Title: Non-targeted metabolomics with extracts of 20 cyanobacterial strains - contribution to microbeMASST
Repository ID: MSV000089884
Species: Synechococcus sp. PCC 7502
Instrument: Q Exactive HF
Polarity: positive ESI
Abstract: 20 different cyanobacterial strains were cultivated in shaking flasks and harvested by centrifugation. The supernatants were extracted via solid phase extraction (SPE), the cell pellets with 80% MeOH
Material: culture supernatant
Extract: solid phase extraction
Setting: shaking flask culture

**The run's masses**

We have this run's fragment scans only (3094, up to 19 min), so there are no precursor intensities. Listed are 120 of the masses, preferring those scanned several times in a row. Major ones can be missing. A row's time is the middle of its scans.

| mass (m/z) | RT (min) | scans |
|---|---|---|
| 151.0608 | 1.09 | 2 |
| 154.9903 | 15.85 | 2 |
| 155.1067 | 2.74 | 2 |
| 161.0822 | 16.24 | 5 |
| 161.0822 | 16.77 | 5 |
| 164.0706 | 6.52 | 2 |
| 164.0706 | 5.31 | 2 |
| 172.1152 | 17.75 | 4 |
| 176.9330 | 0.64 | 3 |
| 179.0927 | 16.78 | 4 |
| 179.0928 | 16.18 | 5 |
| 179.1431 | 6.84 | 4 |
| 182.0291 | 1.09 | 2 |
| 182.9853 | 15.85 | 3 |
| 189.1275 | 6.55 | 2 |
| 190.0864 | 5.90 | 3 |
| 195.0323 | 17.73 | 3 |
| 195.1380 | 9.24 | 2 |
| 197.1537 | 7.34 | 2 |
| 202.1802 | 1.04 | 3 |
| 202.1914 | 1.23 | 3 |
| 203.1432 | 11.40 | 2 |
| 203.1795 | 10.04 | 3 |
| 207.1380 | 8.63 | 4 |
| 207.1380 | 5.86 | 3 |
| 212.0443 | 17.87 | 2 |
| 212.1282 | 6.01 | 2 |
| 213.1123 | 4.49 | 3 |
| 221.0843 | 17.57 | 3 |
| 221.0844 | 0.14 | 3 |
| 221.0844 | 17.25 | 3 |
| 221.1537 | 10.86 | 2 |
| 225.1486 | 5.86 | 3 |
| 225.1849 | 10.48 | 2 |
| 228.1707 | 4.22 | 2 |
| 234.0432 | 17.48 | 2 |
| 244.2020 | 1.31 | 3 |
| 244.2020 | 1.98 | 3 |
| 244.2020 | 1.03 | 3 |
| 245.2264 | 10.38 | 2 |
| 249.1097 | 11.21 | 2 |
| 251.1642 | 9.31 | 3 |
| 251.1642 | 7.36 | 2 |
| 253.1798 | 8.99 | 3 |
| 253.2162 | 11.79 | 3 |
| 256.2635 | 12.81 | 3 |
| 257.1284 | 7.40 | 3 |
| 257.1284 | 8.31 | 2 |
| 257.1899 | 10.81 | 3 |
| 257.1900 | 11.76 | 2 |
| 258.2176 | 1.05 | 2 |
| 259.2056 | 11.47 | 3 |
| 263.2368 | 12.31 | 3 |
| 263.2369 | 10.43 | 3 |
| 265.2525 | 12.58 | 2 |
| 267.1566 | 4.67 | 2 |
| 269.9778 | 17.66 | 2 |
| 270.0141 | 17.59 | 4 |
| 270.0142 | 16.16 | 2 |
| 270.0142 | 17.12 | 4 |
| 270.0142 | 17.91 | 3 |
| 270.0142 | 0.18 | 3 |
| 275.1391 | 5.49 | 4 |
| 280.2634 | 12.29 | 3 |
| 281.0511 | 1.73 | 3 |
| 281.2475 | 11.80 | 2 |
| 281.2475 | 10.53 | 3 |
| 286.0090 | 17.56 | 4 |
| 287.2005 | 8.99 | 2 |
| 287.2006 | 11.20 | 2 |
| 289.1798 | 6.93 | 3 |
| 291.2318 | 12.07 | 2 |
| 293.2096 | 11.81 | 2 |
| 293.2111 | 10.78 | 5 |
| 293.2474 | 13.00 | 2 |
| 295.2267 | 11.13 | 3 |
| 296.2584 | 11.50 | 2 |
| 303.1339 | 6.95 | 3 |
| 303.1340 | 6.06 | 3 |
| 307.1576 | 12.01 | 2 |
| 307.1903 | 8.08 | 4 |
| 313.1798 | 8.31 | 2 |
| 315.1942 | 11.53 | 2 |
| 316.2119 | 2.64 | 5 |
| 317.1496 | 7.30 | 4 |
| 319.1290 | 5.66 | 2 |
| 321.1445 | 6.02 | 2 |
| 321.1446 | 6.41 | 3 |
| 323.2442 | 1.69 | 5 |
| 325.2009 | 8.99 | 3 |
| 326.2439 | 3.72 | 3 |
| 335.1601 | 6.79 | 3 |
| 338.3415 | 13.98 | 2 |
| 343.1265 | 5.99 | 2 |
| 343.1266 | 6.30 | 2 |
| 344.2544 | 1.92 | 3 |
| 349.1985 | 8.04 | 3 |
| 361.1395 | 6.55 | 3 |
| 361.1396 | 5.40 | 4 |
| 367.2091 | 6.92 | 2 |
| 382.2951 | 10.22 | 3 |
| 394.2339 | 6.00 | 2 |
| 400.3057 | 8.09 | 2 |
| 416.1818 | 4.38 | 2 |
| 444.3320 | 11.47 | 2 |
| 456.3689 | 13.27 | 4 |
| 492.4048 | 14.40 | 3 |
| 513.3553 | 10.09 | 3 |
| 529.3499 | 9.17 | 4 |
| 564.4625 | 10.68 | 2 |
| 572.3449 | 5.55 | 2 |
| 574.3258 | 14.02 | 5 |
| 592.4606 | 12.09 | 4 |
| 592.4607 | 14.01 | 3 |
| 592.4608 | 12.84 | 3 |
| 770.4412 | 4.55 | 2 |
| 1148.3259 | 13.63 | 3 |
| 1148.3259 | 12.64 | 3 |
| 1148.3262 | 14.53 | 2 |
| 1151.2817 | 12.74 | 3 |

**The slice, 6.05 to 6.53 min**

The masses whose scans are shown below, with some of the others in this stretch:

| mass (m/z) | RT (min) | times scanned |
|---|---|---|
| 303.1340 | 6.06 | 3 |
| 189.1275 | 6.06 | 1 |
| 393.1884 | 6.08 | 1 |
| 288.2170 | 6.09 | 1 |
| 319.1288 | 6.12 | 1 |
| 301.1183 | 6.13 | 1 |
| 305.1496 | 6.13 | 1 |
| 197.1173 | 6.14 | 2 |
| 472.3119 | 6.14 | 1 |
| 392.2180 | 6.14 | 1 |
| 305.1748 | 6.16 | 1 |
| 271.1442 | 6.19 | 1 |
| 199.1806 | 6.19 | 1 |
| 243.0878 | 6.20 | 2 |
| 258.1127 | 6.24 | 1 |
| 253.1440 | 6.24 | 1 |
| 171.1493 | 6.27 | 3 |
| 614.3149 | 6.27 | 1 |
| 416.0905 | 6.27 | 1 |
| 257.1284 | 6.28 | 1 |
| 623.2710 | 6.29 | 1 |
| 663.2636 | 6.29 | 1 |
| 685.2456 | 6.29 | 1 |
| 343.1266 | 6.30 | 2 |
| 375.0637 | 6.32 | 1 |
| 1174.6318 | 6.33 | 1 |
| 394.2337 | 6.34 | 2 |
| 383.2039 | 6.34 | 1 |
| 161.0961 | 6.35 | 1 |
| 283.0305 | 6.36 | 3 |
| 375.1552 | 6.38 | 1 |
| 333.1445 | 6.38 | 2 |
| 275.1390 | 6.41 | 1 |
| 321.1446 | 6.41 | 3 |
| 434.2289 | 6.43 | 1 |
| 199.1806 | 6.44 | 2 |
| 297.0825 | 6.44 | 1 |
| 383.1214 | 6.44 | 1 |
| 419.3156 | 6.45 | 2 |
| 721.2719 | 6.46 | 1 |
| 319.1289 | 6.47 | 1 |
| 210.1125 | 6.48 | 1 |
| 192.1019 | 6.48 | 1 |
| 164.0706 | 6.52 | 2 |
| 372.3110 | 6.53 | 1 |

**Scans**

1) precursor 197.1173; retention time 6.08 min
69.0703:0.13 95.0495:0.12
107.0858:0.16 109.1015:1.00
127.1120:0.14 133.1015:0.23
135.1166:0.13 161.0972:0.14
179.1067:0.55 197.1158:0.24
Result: Ion formula C11H17O3+; adduct and structure open.
Fragment ions: m/z 197.1158 C11H17O3+ precursor; m/z 179.1067 C11H15O2+ loss of H2O; m/z 161.0972 C11H13O+ loss of 2 H2O; m/z 135.1166 C10H15+ loss of CH2O3; m/z 133.1015 C10H13+ loss of CH2O2 + H2O; m/z 127.1120 C8H15O+ loss of C3H2O2; m/z 109.1015 C8H13+ loss of C3H4O3; m/z 107.0858 C8H11+ loss of C3H6O3; m/z 95.0495 C6H7O+ loss of C5H10O2; m/z 69.0703 C5H9+ loss of C6H8O3

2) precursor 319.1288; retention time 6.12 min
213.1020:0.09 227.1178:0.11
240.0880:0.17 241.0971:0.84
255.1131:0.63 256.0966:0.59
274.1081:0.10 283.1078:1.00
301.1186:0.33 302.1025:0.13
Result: C16H19N2O5+; most likely C16H18N2O5 as [M+H]+. No structure assigned.
Ranked candidates for C16H18N2O5 [M+H]+: C=CC1=C(C)C(=O)NC1(O)C=C1NC(=O)C(CCC(=O)O)=C1C (8%); C=CC1=C(C)C(O)(C=C2NC(=O)C(CCC(=O)O)=C2C)NC1=O (6%); other (86%)
Fragment ions: m/z 302.1025 C16H16NO5+ loss of NH3; m/z 301.1186 C16H17N2O4+ loss of H2O; m/z 283.1078 C16H15N2O3+ loss of 2 H2O; m/z 274.1081 C15H16NO4+ loss of CH3NO; m/z 256.0966 C15H14NO3+ loss of CH5NO2; m/z 255.1131 C15H15N2O2+ loss of CH2O2 + H2O; m/z 241.0971 C14H13N2O2+ loss of C2H6O3; m/z 240.0880 C11H14NO5+ loss of C5H5N; m/z 227.1178 C14H15N2O+ loss of C2H4O4; m/z 213.1020 C13H13N2O+ loss of C3H6O4

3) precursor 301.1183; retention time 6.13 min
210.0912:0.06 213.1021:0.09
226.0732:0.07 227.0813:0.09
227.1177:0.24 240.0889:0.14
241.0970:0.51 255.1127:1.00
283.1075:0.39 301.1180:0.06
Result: Appears at about the same time as scan 2, and together they fit one molecule, C16H18N2O5, as [M+H]+ there and [M+H-H2O]+ here. The ion is then C16H17N2O4+.
Ranked candidates for C16H16N2O4 [M+H]+: C=CC1=C(C)C(=CC2=NC(=O)C(CCC(=O)O)=C2C)NC1=O (14%); other (86%)
Fragment ions: m/z 301.1180 C16H17N2O4+ precursor; m/z 255.1127 C15H15N2O2+ loss of CH2O2; m/z 241.0970 C14H13N2O2+ loss of C2H4O2; m/z 227.1177 C14H15N2O+ loss of C2H2O3; m/z 227.0813 C13H11N2O2+ loss of C3H6O2; m/z 213.1021 C13H13N2O+ loss of C3H4O3; m/z 210.0912 C14H12NO+ loss of C2H5NO3

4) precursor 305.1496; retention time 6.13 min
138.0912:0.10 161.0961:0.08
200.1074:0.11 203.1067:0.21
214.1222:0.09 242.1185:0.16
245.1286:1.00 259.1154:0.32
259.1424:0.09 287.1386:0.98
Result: C16H21N2O4+; most likely C16H20N2O4 as [M+H]+. No structure assigned. Likely class: Pyrrolines.
Ranked candidates for C16H20N2O4 [M+H]+: CCC1=C(C=C2NC(=O)C(CCC(=O)O)=C2C)NC(=O)C1C (14%); CCC1C(=O)NC(C=C2NC(=O)C(CCC(=O)O)=C2C)=C1C (14%); other (72%)
Fragment ions: m/z 245.1286 C14H17N2O2+ loss of C2H4O2; m/z 242.1185 C15H16NO2+ loss of CH5NO2; m/z 203.1067 C13H15O2+ loss of C3H6N2O2; m/z 200.1074 C13H14NO+ loss of C3H7NO3; m/z 161.0961 C11H13O+ loss of C5H8N2O3; m/z 138.0912 C8H12NO+ loss of C8H9NO3

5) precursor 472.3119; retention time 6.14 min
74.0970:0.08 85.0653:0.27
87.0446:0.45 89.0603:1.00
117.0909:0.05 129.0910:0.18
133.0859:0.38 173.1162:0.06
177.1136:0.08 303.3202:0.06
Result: [M+NH4]+ of C21H42O10; best candidate, uncertain: C=CCOCCOCCOCCOCCOCCOCCOCCOCCOCCO.
Ranked candidates for C21H42O10 [M+NH4]+: C=CCOCCOCCOCCOCCOCCOCCOCCOCCOCCO (61%); other (39%)
Fragment ions: m/z 177.1136 C8H17O4+; m/z 133.0859 C6H13O3+; m/z 129.0910 C7H13O2+; m/z 117.0909 C6H13O2+; m/z 89.0603 C4H9O2+; m/z 87.0446 C4H7O2+; m/z 85.0653 C5H9O+

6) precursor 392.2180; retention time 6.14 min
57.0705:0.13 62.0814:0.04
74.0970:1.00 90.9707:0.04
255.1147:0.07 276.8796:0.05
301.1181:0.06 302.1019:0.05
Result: Small ions: 74.0970 C4H12N+, 57.0705 C4H9+. Formula candidates: C20H30N3O5+, score 0.16. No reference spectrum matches.

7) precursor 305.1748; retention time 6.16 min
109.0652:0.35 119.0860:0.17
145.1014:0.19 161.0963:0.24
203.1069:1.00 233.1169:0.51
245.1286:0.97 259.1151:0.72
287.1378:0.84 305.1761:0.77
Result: Best ion formula, uncertain: C18H25O4+.
Fragment ions: m/z 305.1761 C18H25O4+ precursor; m/z 233.1169 C14H17O3+ loss of C4H8O; m/z 203.1069 C13H15O2+ loss of C5H10O2; m/z 161.0963 C11H13O+ loss of C7H12O3; m/z 145.1014 C11H13+ loss of C7H12O4; m/z 119.0860 C9H11+ loss of C9H14O4; m/z 109.0652 C7H9O+ loss of C11H16O3

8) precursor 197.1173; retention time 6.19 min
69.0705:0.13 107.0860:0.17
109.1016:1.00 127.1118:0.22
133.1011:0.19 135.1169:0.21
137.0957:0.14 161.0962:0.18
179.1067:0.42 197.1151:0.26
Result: Ion formula C11H17O3+; adduct and structure open.
Fragment ions: m/z 179.1067 C11H15O2+ loss of H2O; m/z 161.0962 C11H13O+ loss of 2 H2O; m/z 137.0957 C9H13O+ loss of C2H4O2; m/z 135.1169 C10H15+ loss of CH2O3; m/z 133.1011 C10H13+ loss of CH2O2 + H2O; m/z 127.1118 C8H15O+ loss of C3H2O2; m/z 109.1016 C8H13+ loss of C3H4O3; m/z 107.0860 C8H11+ loss of C3H6O3; m/z 69.0705 C5H9+ loss of C6H8O3

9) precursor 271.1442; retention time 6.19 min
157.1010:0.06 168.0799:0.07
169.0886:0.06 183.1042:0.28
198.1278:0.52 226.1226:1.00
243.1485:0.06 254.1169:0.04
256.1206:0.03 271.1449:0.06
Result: C16H19N2O2+; most likely C16H18N2O2 as [M+H]+. No structure assigned.
Ranked candidates for C16H18N2O2 [M+H]+: CC1=CC(C)(C)N2C(=O)C(NC=O)c3cc(C)cc1c32 (7%); CC(=CCc1ccc2c(c1)NC(=O)C2=C(C)C)C(N)=O (7%); CC1=CC(C)(C)N2C(=O)C(NC=O)c3c(C)ccc1c32 (7%); other (79%)
Fragment ions: m/z 271.1449 C16H19N2O2+ precursor; m/z 226.1226 C15H16NO+ loss of CH3NO; m/z 198.1278 C14H16N+ loss of C2H3NO2; m/z 183.1042 C13H13N+•; m/z 157.1010 C12H13+ loss of C4H6N2O2

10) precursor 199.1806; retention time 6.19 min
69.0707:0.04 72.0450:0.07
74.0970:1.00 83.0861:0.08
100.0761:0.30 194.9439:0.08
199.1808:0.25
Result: C11H23N2O+; most likely C11H22N2O as [M+H]+. No structure assigned.
Ranked candidates for C11H22N2O [M+H]+: 3-cyclohexyl-1,1-diethylurea, CCN(CC)C(=O)NC1CCCCC1 (20%); other (80%)
Fragment ions: m/z 199.1808 C11H23N2O+ precursor; m/z 100.0761 C5H10NO+ loss of C6H13N; m/z 83.0861 C6H11+ loss of C5H12N2O; m/z 74.0970 C4H12N+ loss of C7H11NO; m/z 72.0450 C3H6NO+ loss of C8H17N

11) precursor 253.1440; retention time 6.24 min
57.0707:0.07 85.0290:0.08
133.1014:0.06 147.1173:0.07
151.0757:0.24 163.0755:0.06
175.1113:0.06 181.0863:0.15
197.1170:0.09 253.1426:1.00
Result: Small ions: 147.1173 C11H15+, 133.1014 C10H13+, 85.0290 C4H5O2+. No formula scored well. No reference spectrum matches.

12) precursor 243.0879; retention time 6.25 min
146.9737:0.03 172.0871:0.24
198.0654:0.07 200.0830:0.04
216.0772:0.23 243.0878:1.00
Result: Best structure, with high confidence: lumichrome, Cc1cc2nc3[nH]c(=O)[nH]c(=O)c3nc2cc1C (C12H10N4O2, [M+H]+).
Ranked candidates for C12H10N4O2 [M+H]+: lumichrome, Cc1cc2nc3[nH]c(=O)[nH]c(=O)c3nc2cc1C (94%); other (6%)
Fragment ions: m/z 243.0878 C12H11N4O2+ precursor; m/z 216.0772 C11H10N3O2+ loss of HCN; m/z 200.0830 C11H10N3O+ loss of HNCO; m/z 172.0871 C10H10N3+ loss of C2HNO2

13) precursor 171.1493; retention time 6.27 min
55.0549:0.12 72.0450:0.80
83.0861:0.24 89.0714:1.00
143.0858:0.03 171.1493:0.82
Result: C9H19N2O+; most likely C9H18N2O as [M+H]+. No structure assigned.
Ranked candidates for C9H18N2O [M+H]+: 3-Cyclohexyl-1,1-dimethylurea, CN(C)C(=O)NC1CCCCC1 (28%); other (72%)
Fragment ions: m/z 171.1493 C9H19N2O+ precursor; m/z 89.0714 C3H9N2O+ loss of C6H10; m/z 83.0861 C6H11+ loss of C3H8N2O; m/z 72.0450 C3H6NO+ loss of C6H13N; m/z 55.0549 C4H7+ loss of C5H12N2O

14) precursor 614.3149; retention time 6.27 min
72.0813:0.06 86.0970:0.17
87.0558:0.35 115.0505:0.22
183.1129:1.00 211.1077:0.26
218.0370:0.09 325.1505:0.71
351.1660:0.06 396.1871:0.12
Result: Best ion formula, uncertain: C26H44N7O10+. This spectrum alone may not be enough to confirm it.
Fragment ions: m/z 396.1871 C16H30NO10+; m/z 351.1660 C15H27O9+; m/z 325.1505 C13H25O9+; m/z 211.1077 C10H15N2O3+; m/z 183.1129 C9H15N2O2+; m/z 115.0505 C4H7N2O2+; m/z 87.0558 C3H7N2O+; m/z 86.0970 C5H12N+; m/z 72.0813 C4H10N+

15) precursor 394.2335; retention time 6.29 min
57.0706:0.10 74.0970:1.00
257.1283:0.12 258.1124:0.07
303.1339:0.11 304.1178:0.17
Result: Small ions: 74.0970 C4H12N+. Formula candidates: C20H32N3O5+, score 0.09. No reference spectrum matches.

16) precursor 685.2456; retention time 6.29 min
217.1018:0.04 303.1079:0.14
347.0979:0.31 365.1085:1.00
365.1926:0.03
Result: Best ion formula, uncertain: C32H35F6N4O6+. Another ion of the same compound would help confirm this.
Fragment ions: m/z 347.0979 C13H14F3N4O4+; m/z 303.1079 C12H14F3N4O2+

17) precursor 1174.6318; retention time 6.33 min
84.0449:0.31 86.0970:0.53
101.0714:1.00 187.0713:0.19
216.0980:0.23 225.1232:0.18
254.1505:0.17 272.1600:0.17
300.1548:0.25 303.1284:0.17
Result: Small ions: 101.0714 C4H9N2O+, 86.0970 C5H12N+, 84.0449 C4H6NO+. No formula scored well. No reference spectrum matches.

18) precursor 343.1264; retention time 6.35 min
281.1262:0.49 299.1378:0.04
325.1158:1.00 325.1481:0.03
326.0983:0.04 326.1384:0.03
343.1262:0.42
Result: Ion formula C16H20N2NaO5+; adduct and structure open. Another ion of the same compound would help confirm this.

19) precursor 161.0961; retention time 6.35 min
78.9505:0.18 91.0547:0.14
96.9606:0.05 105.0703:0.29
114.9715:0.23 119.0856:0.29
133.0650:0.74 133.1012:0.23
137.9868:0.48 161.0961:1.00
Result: Ion formula C11H13O+; adduct and structure open.
Fragment ions: m/z 161.0961 C11H13O+ precursor; m/z 133.1012 C10H13+ loss of CO; m/z 133.0650 C9H9O+ loss of C2H4; m/z 119.0856 C9H11+ loss of C2H2O; m/z 105.0703 C8H9+ loss of C3H4O; m/z 91.0547 C7H7+ loss of C4H6O

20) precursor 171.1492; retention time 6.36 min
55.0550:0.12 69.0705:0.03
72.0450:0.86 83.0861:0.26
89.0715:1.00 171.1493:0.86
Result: C9H19N2O+; most likely C9H18N2O as [M+H]+. No structure assigned.
Ranked candidates for C9H18N2O [M+H]+: 3-Cyclohexyl-1,1-dimethylurea, CN(C)C(=O)NC1CCCCC1 (28%); other (72%)
Fragment ions: m/z 171.1493 C9H19N2O+ precursor; m/z 89.0715 C3H9N2O+ loss of C6H10; m/z 83.0861 C6H11+ loss of C3H8N2O; m/z 72.0450 C3H6NO+ loss of C6H13N; m/z 55.0550 C4H7+ loss of C5H12N2O

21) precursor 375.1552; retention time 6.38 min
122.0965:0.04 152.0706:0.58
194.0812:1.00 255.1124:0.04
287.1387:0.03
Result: C19H23N2O6+; most likely C19H22N2O6 as [M+H]+. No structure assigned.
Ranked candidates for C19H22N2O6 [M+H]+: Cc1c(C=O)[nH]c(Cc2[nH]c(C=O)c(C)c2CCC(=O)O)c1CCC(=O)O (46%); Cc1c(Cc2[nH]c(C=O)c(CCC(=O)O)c2C)[nH]c(C=O)c1CCC(=O)O (in silico) (3%); other (51%)
Fragment ions: m/z 194.0812 C10H12NO3+ loss of C9H11NO3; m/z 152.0706 C8H10NO2+; m/z 122.0965 C8H12N+

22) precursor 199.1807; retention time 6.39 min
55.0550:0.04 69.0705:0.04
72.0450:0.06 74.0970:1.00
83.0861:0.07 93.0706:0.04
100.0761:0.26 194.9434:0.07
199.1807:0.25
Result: C11H23N2O+; most likely C11H22N2O as [M+H]+. No structure assigned.
Ranked candidates for C11H22N2O [M+H]+: 3-cyclohexyl-1,1-diethylurea, CCN(CC)C(=O)NC1CCCCC1 (20%); other (80%)
Fragment ions: m/z 199.1807 C11H23N2O+ precursor; m/z 100.0761 C5H10NO+ loss of C6H13N; m/z 83.0861 C6H11+ loss of C5H12N2O; m/z 74.0970 C4H12N+ loss of C7H11NO; m/z 72.0450 C3H6NO+ loss of C8H17N; m/z 69.0705 C5H9+ loss of C6H14N2O; m/z 55.0550 C4H7+ loss of C7H16N2O

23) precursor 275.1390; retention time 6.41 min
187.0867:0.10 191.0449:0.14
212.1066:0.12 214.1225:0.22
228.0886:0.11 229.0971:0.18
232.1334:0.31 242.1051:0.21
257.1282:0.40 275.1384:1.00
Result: Ion formula C15H19N2O3+; adduct and structure open.
Fragment ions: m/z 275.1384 C15H19N2O3+ precursor; m/z 242.1051 C14H14N2O2+•; m/z 232.1334 C14H18NO2+ loss of HNCO; m/z 229.0971 C13H13N2O2+ loss of C2H6O; m/z 214.1225 C14H16NO+ loss of CH3NO2; m/z 191.0449 C9H7N2O3+ loss of C6H12; m/z 187.0867 C11H11N2O+ loss of C4H8O2

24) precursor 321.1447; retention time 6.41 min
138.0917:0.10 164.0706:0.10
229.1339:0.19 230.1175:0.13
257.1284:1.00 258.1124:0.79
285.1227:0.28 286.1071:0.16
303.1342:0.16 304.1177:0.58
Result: Ion formula C16H21N2O5+; adduct and structure open.
Fragment ions: m/z 303.1342 C16H19N2O4+ loss of H2O; m/z 258.1124 C15H16NO3+ loss of CH5NO2; m/z 257.1284 C15H17N2O2+ loss of CH2O2 + H2O; m/z 230.1175 C14H16NO2+ loss of C2H5NO3; m/z 229.1339 C14H17N2O+ loss of C2H4O4; m/z 164.0706 C9H10NO2+ loss of C7H11NO3; m/z 138.0917 C8H12NO+ loss of C8H9NO4

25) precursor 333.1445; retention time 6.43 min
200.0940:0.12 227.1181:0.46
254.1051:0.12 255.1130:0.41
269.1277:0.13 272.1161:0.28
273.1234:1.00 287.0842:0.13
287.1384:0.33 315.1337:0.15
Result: C17H21N2O5+; most likely C17H20N2O5 as [M+H]+. No structure assigned.
Fragment ions: m/z 273.1234 C15H17N2O3+ loss of C2H4O2; m/z 272.1161 C15H16N2O3+•; m/z 255.1130 C15H15N2O2+ loss of C2H6O3; m/z 254.1051 C15H14N2O2+•; m/z 227.1181 C14H15N2O+ loss of C3H6O4

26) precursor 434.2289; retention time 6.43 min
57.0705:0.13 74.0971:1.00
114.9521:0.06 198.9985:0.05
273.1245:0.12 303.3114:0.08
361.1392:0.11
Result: Small ions: 74.0971 C4H12N+. Formula candidates: C18H38NNaO7P+, score 0.20. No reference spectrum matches.

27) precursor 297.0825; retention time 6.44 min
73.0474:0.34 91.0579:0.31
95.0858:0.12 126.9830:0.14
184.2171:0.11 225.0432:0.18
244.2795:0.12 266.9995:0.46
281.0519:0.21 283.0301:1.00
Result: Probably not a sample metabolite as such: iron adduct ion, FeC10H25O4S+.

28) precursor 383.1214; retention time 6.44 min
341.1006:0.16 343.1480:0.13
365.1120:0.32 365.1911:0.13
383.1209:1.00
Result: C18H20N2NaO6+; most likely C18H20N2O6 as [M+Na]+. No structure assigned. Another ion of the same compound would help confirm this.
Fragment ions: m/z 383.1209 C18H20N2NaO6+ precursor; m/z 365.1120 C18H18N2NaO5+ loss of H2O; m/z 341.1006 C17H18NaO6+ loss of CH2N2

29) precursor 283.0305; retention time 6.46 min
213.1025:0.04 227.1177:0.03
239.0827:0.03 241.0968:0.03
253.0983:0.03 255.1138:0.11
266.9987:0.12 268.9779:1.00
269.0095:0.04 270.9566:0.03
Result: Reads as inorganic or metal-containing ion.

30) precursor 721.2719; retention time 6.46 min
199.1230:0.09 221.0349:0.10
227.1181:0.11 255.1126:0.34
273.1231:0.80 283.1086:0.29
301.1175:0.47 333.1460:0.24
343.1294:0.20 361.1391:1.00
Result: Appears at about the same time as scan 28, and the two masses fit one molecule, C18H20N2O6, as [M+Na]+ there and [2M+H]+ here. So this ion is probably C36H41N4O12+.

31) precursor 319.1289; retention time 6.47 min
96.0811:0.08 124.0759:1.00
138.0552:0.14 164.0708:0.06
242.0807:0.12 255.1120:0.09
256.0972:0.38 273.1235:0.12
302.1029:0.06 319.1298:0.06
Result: C16H19N2O5+; most likely C16H18N2O5 as [M+H]+. No structure assigned.
Fragment ions: m/z 319.1298 C16H19N2O5+ precursor; m/z 302.1029 C16H16NO5+ loss of NH3; m/z 273.1235 C15H17N2O3+ loss of CH2O2; m/z 256.0972 C15H14NO3+ loss of CH5NO2; m/z 164.0708 C9H10NO2+ loss of C7H9NO3; m/z 138.0552 C7H8NO2+ loss of C9H11NO3; m/z 124.0759 C7H10NO+ loss of C9H9NO4; m/z 96.0811 C6H10N+

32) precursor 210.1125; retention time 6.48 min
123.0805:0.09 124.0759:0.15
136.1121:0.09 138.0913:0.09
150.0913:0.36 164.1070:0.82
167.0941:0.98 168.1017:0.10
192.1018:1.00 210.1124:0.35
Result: C11H16NO3+; most likely C11H15NO3 as [M+H]+. No structure assigned.
Fragment ions: m/z 210.1124 C11H16NO3+ precursor; m/z 192.1018 C11H14NO2+ loss of H2O; m/z 168.1017 C9H14NO2+ loss of C2H2O; m/z 167.0941 C9H13NO2+•; m/z 164.1070 C10H14NO+ loss of CH2O2; m/z 150.0913 C9H12NO+ loss of C2H4O2; m/z 138.0913 C8H12NO+ loss of C3H4O2; m/z 136.1121 C9H14N+ loss of C2H2O3; m/z 124.0759 C7H10NO+ loss of C4H6O2; m/z 123.0805 C8H11O+ loss of C3H5NO2

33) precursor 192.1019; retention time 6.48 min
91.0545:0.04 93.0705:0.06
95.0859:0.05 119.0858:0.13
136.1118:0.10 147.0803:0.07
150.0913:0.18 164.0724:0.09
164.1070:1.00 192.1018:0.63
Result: Elutes with scan 32, and the two masses fit one molecule, C11H15NO3, as [M+H]+ there and [M+H-H2O]+ here. So this ion is probably C11H14NO2+.
Fragment ions: m/z 192.1018 C11H14NO2+ precursor; m/z 164.1070 C10H14NO+ loss of CO; m/z 150.0913 C9H12NO+ loss of C2H2O; m/z 147.0803 C10H11O+ loss of CH3NO; m/z 136.1118 C9H14N+ loss of C2O2; m/z 119.0858 C9H11+ loss of C2H3NO2; m/z 95.0859 C7H11+ loss of C4H3NO2; m/z 93.0705 C7H9+ loss of C4H5NO2; m/z 91.0545 C7H7+ loss of C4H7NO2

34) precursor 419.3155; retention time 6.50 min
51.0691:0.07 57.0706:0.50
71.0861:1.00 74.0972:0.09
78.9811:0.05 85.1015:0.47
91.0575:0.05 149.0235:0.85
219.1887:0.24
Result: Small ions: 149.0235 C8H5O3+, 85.1015 C6H13+, 71.0861 C5H11+. No formula scored well. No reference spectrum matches.

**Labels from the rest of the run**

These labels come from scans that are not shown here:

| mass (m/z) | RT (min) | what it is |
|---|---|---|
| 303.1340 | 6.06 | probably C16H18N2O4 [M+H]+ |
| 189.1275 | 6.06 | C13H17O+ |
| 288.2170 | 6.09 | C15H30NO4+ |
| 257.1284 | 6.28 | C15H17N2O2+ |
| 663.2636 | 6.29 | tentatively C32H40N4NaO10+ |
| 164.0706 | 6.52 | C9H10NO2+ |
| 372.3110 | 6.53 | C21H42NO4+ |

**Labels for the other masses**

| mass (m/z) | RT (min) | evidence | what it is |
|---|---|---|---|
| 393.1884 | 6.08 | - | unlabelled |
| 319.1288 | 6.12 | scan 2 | probably C16H18N2O5 [M+H]+ |
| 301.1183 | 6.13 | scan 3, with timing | probably [M+H-H2O]+ of the molecule that gives 319.1288 (C16H18N2O5) |
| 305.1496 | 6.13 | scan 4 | probably C16H20N2O4 [M+H]+ |
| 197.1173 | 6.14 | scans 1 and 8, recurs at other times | C11H17O3+ (perhaps background, or a peak's tail) |
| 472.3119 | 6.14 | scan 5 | tentatively C=CCOCCOCCOCCOCCOCCOCCOCCOCCOCCO, C21H42O10 [M+NH4]+, usually a lab contaminant |
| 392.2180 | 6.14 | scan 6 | unlabelled |
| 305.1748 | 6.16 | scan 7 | tentatively C18H25O4+ |
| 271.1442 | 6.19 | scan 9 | probably C16H18N2O2 [M+H]+ |
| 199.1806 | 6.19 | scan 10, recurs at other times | probably C11H22N2O [M+H]+ (perhaps background, or a peak's tail) |
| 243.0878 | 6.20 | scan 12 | lumichrome, C12H10N4O2 [M+H]+ |
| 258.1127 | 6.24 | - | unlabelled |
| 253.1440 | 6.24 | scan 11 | unlabelled |
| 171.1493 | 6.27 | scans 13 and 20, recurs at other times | probably C9H18N2O [M+H]+ (perhaps background, or a peak's tail) |
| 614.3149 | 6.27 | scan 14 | tentatively C26H44N7O10+ |
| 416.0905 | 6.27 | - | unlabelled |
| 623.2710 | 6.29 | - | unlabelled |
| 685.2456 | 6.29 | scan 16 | tentatively C32H35F6N4O6+ |
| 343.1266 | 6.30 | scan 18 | probably C16H20N2NaO5+ |
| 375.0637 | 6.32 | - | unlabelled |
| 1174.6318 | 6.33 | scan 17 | unlabelled |
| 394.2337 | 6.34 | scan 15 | unlabelled |
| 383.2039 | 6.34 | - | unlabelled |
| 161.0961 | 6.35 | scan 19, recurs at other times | C11H13O+ (perhaps background, or a peak's tail) |
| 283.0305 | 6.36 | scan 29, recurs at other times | probably an inorganic or metal-containing ion (perhaps background, or a peak's tail) |
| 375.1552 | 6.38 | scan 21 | probably C19H22N2O6 [M+H]+ |
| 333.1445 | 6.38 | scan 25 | probably C17H20N2O5 [M+H]+ |
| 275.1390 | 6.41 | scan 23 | C15H19N2O3+ |
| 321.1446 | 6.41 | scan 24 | C16H21N2O5+ |
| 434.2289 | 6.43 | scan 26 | unlabelled |
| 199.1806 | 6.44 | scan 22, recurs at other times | probably C11H22N2O [M+H]+ (perhaps background, or a peak's tail) |
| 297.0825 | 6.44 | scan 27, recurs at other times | probably an iron adduct ion (perhaps background, or a peak's tail) |
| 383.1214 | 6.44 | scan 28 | probably C18H20N2O6 [M+Na]+ |
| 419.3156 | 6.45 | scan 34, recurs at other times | unlabelled (perhaps background, or a peak's tail) |
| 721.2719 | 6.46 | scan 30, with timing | probably [2M+H]+ of the molecule that gives 383.1214 (C18H20N2O6) |
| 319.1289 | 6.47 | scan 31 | probably C16H18N2O5 [M+H]+ |
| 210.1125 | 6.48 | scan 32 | probably C11H15NO3 [M+H]+ |
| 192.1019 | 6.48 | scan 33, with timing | probably [M+H-H2O]+ of the molecule that gives 210.1125 (C11H15NO3) |

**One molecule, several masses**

- At 6.12 min, 2 masses probably come from one molecule, C16H18N2O5: 319.1288 [M+H]+ and 301.1183 [M+H-H2O]+.
- At 6.44 min, 2 masses probably come from one molecule, C18H20N2O6: 383.1214 [M+Na]+ and 721.2719 [2M+H]+.
- At 6.48 min, 2 masses probably come from one molecule, C11H15NO3: 210.1125 [M+H]+ and 192.1019 [M+H-H2O]+.